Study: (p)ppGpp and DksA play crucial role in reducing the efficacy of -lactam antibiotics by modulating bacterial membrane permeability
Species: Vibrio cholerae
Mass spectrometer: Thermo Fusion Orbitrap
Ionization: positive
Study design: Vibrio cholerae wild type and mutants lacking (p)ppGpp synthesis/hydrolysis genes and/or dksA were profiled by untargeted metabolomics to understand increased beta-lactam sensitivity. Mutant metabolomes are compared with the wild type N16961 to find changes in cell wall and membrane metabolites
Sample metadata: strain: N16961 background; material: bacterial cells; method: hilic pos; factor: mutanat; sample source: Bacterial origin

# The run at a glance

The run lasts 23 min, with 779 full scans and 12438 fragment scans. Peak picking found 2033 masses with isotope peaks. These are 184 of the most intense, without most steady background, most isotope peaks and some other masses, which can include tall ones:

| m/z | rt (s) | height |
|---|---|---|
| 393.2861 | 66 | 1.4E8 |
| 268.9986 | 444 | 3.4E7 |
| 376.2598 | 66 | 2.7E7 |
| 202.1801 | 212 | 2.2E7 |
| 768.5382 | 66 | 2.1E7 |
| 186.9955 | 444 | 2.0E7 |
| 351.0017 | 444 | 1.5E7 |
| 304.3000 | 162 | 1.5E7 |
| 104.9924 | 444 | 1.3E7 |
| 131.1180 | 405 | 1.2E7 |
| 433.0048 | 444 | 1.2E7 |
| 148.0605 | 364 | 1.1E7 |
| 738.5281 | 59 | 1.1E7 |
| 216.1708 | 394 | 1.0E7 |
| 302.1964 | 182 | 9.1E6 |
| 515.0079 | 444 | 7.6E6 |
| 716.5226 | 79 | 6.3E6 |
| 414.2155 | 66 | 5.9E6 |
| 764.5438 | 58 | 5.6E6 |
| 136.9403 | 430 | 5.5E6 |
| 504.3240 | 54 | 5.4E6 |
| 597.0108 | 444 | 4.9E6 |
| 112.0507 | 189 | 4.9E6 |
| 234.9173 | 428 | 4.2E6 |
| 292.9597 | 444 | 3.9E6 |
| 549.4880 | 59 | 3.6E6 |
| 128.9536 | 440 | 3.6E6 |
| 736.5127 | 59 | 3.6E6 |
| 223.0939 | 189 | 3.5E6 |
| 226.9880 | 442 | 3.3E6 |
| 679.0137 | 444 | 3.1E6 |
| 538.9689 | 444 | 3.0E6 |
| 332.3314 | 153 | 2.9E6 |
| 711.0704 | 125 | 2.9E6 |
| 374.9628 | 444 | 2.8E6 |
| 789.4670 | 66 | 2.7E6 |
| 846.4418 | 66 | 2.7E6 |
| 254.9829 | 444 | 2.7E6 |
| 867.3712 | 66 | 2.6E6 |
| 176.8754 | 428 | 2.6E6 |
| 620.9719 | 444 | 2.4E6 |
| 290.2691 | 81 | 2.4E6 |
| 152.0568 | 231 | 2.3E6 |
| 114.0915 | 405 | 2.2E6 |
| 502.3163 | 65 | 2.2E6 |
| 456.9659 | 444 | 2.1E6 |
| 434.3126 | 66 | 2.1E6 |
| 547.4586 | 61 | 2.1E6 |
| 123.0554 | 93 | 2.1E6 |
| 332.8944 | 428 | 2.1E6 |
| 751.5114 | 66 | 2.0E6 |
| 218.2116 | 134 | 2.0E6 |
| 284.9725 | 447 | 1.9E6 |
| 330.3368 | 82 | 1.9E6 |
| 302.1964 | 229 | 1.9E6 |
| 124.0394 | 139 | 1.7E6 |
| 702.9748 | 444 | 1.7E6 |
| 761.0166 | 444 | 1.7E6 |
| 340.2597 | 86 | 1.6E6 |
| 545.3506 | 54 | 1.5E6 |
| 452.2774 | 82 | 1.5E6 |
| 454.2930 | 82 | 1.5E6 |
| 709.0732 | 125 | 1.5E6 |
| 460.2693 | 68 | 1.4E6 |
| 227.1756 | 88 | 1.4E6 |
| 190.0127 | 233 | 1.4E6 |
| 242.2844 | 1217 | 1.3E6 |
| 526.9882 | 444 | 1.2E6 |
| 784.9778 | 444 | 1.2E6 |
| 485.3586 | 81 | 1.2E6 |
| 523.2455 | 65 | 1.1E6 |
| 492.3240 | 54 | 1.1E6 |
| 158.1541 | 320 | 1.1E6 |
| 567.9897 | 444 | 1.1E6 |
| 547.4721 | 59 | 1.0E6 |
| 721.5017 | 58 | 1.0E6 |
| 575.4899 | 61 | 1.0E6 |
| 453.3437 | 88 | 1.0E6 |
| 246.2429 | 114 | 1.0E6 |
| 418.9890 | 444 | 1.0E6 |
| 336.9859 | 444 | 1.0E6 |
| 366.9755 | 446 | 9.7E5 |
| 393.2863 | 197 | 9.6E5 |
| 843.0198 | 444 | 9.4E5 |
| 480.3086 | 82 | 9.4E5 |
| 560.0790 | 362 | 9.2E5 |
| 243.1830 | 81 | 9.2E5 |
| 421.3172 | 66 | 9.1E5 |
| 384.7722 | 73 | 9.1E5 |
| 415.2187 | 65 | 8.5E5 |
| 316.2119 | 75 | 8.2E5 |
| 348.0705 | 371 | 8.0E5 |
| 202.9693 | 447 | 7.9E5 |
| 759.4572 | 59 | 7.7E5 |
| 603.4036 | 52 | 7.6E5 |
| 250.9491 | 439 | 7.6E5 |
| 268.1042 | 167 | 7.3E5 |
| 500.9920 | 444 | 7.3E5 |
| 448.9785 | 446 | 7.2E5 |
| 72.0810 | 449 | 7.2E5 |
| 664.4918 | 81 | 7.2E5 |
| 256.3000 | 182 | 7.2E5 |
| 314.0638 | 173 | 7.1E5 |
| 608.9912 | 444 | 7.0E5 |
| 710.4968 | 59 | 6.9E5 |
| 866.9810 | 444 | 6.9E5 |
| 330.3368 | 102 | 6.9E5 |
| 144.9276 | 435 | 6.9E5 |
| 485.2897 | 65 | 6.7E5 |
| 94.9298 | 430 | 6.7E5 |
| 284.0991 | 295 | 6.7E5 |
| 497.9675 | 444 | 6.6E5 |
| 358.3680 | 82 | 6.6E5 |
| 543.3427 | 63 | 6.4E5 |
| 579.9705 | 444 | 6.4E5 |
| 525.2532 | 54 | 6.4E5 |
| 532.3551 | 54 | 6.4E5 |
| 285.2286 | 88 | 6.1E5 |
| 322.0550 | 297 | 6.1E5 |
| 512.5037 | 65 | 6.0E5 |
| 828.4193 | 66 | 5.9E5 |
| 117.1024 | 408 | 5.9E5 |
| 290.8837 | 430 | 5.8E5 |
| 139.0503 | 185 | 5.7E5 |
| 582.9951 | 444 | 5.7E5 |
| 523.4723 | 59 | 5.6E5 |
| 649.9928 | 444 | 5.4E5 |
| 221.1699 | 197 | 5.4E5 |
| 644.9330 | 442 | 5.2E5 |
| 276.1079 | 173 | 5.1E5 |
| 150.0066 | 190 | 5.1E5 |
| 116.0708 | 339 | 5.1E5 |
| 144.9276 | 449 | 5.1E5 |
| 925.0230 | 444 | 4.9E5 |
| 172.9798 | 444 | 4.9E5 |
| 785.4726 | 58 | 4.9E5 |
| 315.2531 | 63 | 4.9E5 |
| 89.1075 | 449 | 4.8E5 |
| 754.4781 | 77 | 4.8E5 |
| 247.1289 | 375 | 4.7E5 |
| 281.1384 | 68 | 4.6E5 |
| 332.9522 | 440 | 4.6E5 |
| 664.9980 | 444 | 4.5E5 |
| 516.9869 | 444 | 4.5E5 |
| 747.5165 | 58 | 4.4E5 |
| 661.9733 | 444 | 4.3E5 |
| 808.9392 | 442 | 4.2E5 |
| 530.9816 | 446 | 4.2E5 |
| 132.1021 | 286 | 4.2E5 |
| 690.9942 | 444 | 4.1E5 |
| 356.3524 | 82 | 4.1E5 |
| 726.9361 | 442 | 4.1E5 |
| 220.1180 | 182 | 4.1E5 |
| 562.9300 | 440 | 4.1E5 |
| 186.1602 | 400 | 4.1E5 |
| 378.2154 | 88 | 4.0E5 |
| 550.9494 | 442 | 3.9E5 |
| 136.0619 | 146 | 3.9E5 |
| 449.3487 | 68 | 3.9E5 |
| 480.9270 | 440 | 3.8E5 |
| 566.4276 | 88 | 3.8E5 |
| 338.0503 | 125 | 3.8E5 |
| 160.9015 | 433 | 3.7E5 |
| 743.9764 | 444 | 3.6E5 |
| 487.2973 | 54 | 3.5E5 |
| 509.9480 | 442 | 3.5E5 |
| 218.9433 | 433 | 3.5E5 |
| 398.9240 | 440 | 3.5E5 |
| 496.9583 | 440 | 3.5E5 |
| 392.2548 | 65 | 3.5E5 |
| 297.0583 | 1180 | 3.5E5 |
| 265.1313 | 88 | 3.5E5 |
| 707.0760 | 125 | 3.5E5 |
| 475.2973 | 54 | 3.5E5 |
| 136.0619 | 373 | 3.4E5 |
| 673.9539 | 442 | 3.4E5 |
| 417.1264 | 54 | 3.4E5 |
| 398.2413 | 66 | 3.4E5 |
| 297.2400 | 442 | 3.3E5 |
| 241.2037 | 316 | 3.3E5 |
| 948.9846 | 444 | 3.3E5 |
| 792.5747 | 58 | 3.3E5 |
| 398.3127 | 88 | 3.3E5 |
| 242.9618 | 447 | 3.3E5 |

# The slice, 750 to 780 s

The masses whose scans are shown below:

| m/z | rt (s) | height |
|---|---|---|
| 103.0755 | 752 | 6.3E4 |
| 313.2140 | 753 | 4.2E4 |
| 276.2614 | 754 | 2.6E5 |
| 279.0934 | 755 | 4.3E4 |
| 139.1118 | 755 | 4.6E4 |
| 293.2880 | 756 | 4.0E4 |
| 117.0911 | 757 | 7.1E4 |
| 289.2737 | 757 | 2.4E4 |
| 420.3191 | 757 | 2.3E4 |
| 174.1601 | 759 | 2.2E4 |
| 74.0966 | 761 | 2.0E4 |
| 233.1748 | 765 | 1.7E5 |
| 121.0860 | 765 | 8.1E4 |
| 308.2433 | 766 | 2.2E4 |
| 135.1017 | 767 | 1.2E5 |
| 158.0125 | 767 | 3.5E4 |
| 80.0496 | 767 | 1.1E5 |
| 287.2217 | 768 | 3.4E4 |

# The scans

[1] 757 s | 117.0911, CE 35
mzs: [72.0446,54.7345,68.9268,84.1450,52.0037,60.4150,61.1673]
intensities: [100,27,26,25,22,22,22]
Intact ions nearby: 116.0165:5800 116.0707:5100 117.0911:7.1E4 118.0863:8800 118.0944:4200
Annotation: Likely formula C6H12O2 ([M+H]+, ion C6H13O2+). Much of the strong signal is not assigned to this ion.

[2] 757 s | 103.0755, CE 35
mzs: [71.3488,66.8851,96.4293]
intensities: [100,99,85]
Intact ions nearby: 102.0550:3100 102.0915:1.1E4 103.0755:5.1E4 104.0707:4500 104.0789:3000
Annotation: Composition C5H11O2+; not identified further. A better scan would help confirm this. Much of the strong signal is not assigned to this ion.

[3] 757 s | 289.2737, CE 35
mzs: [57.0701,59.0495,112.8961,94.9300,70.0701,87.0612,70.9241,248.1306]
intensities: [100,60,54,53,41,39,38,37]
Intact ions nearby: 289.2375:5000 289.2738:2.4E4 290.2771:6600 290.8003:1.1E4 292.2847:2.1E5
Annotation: Best ion formula, uncertain: C17H37O3+. A better scan would help confirm this. Much of the strong signal is not assigned to this ion.

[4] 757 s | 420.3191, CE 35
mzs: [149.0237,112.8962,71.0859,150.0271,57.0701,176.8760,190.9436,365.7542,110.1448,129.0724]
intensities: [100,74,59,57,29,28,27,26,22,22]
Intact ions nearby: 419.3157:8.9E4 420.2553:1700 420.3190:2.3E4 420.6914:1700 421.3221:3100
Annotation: Composition C26H43O4+; not identified further. What was isolated is the M+1 isotope of that ion.

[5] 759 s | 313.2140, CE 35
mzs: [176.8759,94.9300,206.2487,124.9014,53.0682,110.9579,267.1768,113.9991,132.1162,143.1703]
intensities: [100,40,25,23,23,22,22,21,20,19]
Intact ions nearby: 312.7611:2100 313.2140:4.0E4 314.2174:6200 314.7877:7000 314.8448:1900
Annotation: Composition C16H34KO3+; not identified further. Another ion of the same compound would help confirm this. Much of the strong signal is not assigned to this ion.

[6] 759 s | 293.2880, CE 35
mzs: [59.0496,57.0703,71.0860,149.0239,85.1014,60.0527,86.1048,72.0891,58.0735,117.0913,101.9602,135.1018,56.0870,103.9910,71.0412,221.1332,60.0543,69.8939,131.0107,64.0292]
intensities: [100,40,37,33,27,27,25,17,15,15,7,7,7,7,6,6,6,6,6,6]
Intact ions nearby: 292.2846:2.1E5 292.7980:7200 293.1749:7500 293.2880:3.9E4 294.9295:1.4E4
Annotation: Likely formula C16H34O3 ([M+NH4]+, ion C16H38NO3+). What was isolated is the M+1 isotope of that ion. Confidence 0.89.

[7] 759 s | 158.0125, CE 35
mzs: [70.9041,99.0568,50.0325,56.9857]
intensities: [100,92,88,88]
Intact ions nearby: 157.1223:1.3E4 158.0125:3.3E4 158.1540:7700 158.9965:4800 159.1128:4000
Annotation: Likely inorganic or metal-containing ion. A better scan would help confirm this. Confidence 0.78.

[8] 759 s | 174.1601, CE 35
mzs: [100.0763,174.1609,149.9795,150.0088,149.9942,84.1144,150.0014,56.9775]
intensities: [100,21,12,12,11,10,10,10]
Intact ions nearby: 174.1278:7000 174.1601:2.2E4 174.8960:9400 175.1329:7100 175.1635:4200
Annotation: Likely formula C8H19N3O ([M+H]+, ion C8H20N3O+). Confidence 0.88. Class: Carboxylic acids and derivatives. The spectrum may be mixed.
Peak assignments: m/z 100.0763 C5H10NO+ (C3H10N2 lost) | m/z 174.1609 C8H20N3O+ precursor
Structure candidates for C8H19N3O [M+H]+, most likely first: 0.17 N-[3-(3-aminopropylamino)propyl]acetamide, CC(=O)NCCCNCCCN | 0.83 not listed

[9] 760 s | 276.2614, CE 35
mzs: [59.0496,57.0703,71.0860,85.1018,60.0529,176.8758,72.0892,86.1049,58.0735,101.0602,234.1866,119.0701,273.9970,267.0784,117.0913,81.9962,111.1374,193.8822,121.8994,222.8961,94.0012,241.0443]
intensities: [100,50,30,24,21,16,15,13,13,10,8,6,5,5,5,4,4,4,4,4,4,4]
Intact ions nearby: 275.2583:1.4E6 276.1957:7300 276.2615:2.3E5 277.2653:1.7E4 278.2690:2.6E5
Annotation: Likely formula C16H34O3 ([M+H]+, ion C16H35O3+). What was isolated is the M+1 isotope of that ion. Confidence 0.92.

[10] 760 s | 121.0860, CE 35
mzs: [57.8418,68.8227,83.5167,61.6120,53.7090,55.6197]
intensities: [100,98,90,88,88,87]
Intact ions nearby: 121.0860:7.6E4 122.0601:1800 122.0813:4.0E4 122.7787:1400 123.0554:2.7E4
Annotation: Best ion formula, uncertain: C5H13O3+. A better scan would help confirm this. Much of the strong signal is not assigned to this ion.

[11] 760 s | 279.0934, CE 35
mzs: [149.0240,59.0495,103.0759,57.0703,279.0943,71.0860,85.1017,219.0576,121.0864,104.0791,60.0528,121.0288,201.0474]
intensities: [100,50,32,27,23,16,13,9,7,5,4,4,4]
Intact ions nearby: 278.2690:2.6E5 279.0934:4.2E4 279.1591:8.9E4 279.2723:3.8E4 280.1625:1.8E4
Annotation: Best ion formula, uncertain: C18H16OP+. Much of the strong signal is not assigned to this ion. The spectrum may be mixed.

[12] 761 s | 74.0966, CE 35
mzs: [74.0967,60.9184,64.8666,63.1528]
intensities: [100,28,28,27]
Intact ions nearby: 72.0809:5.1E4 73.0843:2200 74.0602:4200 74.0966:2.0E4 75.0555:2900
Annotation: Best ion formula, uncertain: C4H12N+. A better scan would help confirm this.

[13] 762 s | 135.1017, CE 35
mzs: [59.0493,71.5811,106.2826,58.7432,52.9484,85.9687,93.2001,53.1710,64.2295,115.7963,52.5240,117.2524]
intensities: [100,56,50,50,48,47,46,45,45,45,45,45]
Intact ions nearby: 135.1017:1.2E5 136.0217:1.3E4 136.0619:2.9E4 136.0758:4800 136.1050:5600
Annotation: Likely formula C6H14O3 ([M+H]+, ion C6H15O3+). Much of the strong signal is not assigned to this ion.

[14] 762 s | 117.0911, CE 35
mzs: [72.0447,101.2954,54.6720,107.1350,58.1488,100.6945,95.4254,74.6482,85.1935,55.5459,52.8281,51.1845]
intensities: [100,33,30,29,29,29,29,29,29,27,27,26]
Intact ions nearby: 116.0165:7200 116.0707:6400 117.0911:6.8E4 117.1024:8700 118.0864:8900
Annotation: Composition C6H13O2+; not identified further. A better scan would help confirm this. Much of the strong signal is not assigned to this ion.

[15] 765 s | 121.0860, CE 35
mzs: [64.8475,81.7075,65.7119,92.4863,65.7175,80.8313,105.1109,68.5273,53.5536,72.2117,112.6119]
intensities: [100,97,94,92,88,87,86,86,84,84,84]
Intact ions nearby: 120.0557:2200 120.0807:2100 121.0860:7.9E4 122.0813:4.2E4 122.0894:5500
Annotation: Best ion formula, uncertain: C5H13O3+. A better scan would help confirm this. Much of the strong signal is not assigned to this ion.

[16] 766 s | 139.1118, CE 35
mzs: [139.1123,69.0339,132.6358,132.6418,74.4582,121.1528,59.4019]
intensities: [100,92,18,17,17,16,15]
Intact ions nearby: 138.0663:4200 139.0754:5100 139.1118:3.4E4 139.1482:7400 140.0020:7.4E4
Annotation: Composition C9H15O+; not identified further. A better scan would help confirm this. Confidence 0.98.
Peak assignments: m/z 69.0339 C4H5O+ (C5H10 lost) | m/z 139.1123 C9H15O+ precursor
Structure candidates for C9H14O [M+H]+, most likely first: 0.10 Isophorone, CC1=CC(=O)CC(C)(C)C1 | 0.90 not listed

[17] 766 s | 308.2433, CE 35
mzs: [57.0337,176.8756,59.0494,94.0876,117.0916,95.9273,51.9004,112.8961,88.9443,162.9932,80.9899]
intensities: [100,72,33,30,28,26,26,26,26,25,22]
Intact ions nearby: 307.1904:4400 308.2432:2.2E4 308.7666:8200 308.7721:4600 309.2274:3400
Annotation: Composition C15H34NO5+; not identified further. Another ion of the same compound would help confirm this. Much of the strong signal is not assigned to this ion.

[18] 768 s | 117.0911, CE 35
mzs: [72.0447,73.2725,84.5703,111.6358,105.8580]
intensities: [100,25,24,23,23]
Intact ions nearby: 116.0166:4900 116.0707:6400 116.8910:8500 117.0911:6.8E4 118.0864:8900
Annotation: Composition C6H13O2+; not identified further. A better scan would help confirm this. Much of the strong signal is not assigned to this ion.

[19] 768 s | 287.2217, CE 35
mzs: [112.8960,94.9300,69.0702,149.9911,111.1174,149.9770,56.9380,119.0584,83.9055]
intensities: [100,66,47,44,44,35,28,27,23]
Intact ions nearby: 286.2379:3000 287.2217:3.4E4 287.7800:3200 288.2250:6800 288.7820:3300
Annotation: Best ion formula, uncertain: C16H31O4+. A better scan would help confirm this. Much of the strong signal is not assigned to this ion.

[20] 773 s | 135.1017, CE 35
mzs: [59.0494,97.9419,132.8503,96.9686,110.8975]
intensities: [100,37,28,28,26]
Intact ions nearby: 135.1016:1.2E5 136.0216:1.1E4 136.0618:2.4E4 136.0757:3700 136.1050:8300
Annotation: Likely formula C6H14O3 ([M+H]+, ion C6H15O3+). Much of the strong signal is not assigned to this ion.

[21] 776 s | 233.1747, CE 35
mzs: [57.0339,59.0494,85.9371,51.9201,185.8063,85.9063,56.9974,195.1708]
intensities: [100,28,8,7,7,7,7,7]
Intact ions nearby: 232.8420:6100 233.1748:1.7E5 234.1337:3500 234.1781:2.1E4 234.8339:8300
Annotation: Best ion formula, uncertain: C12H25O4+. Confidence 0.85.
Peak assignments: m/z 56.9974 C2HO2+ | m/z 57.0339 C3H5O+ | m/z 59.0494 C3H7O+

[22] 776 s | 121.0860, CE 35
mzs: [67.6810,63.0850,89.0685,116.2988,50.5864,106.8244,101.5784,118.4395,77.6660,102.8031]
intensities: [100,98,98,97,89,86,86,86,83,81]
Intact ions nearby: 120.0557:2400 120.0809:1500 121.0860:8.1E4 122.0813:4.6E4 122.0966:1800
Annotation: Composition C5H13O3+; not identified further. A better scan would help confirm this. Much of the strong signal is not assigned to this ion.

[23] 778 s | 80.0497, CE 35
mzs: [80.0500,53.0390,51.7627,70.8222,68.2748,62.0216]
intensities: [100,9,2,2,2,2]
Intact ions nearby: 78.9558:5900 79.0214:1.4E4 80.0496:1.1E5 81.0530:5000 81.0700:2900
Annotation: Composition C5H6N+; not identified further. A better scan would help confirm this. Confidence 0.98.
Peak assignments: m/z 53.0390 C4H5+ (HCN lost) | m/z 80.0500 C5H6N+ precursor

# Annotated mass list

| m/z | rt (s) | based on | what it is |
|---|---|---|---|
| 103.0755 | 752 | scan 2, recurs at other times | probably C5H11O2+ (the spectrum may be mixed) (perhaps background, or a peak's tail) |
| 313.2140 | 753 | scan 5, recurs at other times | probably C16H34KO3+ (the spectrum may be mixed) (perhaps background, or a peak's tail) |
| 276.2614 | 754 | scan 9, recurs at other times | perhaps an isotope peak of C16H35O3+ (perhaps background, or a peak's tail) |
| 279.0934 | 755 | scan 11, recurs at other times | tentatively C18H16OP+ (the spectrum may be mixed) (perhaps background, or a peak's tail) |
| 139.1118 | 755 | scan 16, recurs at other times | probably C9H15O+ (perhaps background, or a peak's tail) |
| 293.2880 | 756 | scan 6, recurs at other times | perhaps an isotope peak of C16H38NO3+ (perhaps background, or a peak's tail) |
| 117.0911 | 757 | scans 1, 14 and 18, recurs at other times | probably C6H12O2 [M+H]+ (the spectrum may be mixed) (perhaps background, or a peak's tail) |
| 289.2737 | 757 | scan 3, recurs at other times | tentatively C17H37O3+ (the spectrum may be mixed) (perhaps background, or a peak's tail) |
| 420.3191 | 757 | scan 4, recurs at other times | perhaps an isotope peak of C26H43O4+ (perhaps background, or a peak's tail) |
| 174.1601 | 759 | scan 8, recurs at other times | probably C8H19N3O [M+H]+ (the spectrum may be mixed) (perhaps background, or a peak's tail) |
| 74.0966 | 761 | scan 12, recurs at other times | tentatively C4H12N+ (perhaps background, or a peak's tail) |
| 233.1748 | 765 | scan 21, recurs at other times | tentatively C12H25O4+ (perhaps background, or a peak's tail) |
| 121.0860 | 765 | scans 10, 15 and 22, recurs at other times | tentatively C5H13O3+ (the spectrum may be mixed) (perhaps background, or a peak's tail) |
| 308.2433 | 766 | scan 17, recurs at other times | probably C15H34NO5+ (the spectrum may be mixed) (perhaps background, or a peak's tail) |
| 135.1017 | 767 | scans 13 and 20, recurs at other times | probably C6H14O3 [M+H]+ (the spectrum may be mixed) (perhaps background, or a peak's tail) |
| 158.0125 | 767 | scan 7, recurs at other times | probably an inorganic or metal-containing ion (perhaps background, or a peak's tail) |
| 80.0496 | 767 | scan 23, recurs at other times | probably C5H6N+ (perhaps background, or a peak's tail) |
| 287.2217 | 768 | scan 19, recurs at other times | tentatively C16H31O4+ (the spectrum may be mixed) (perhaps background, or a peak's tail) |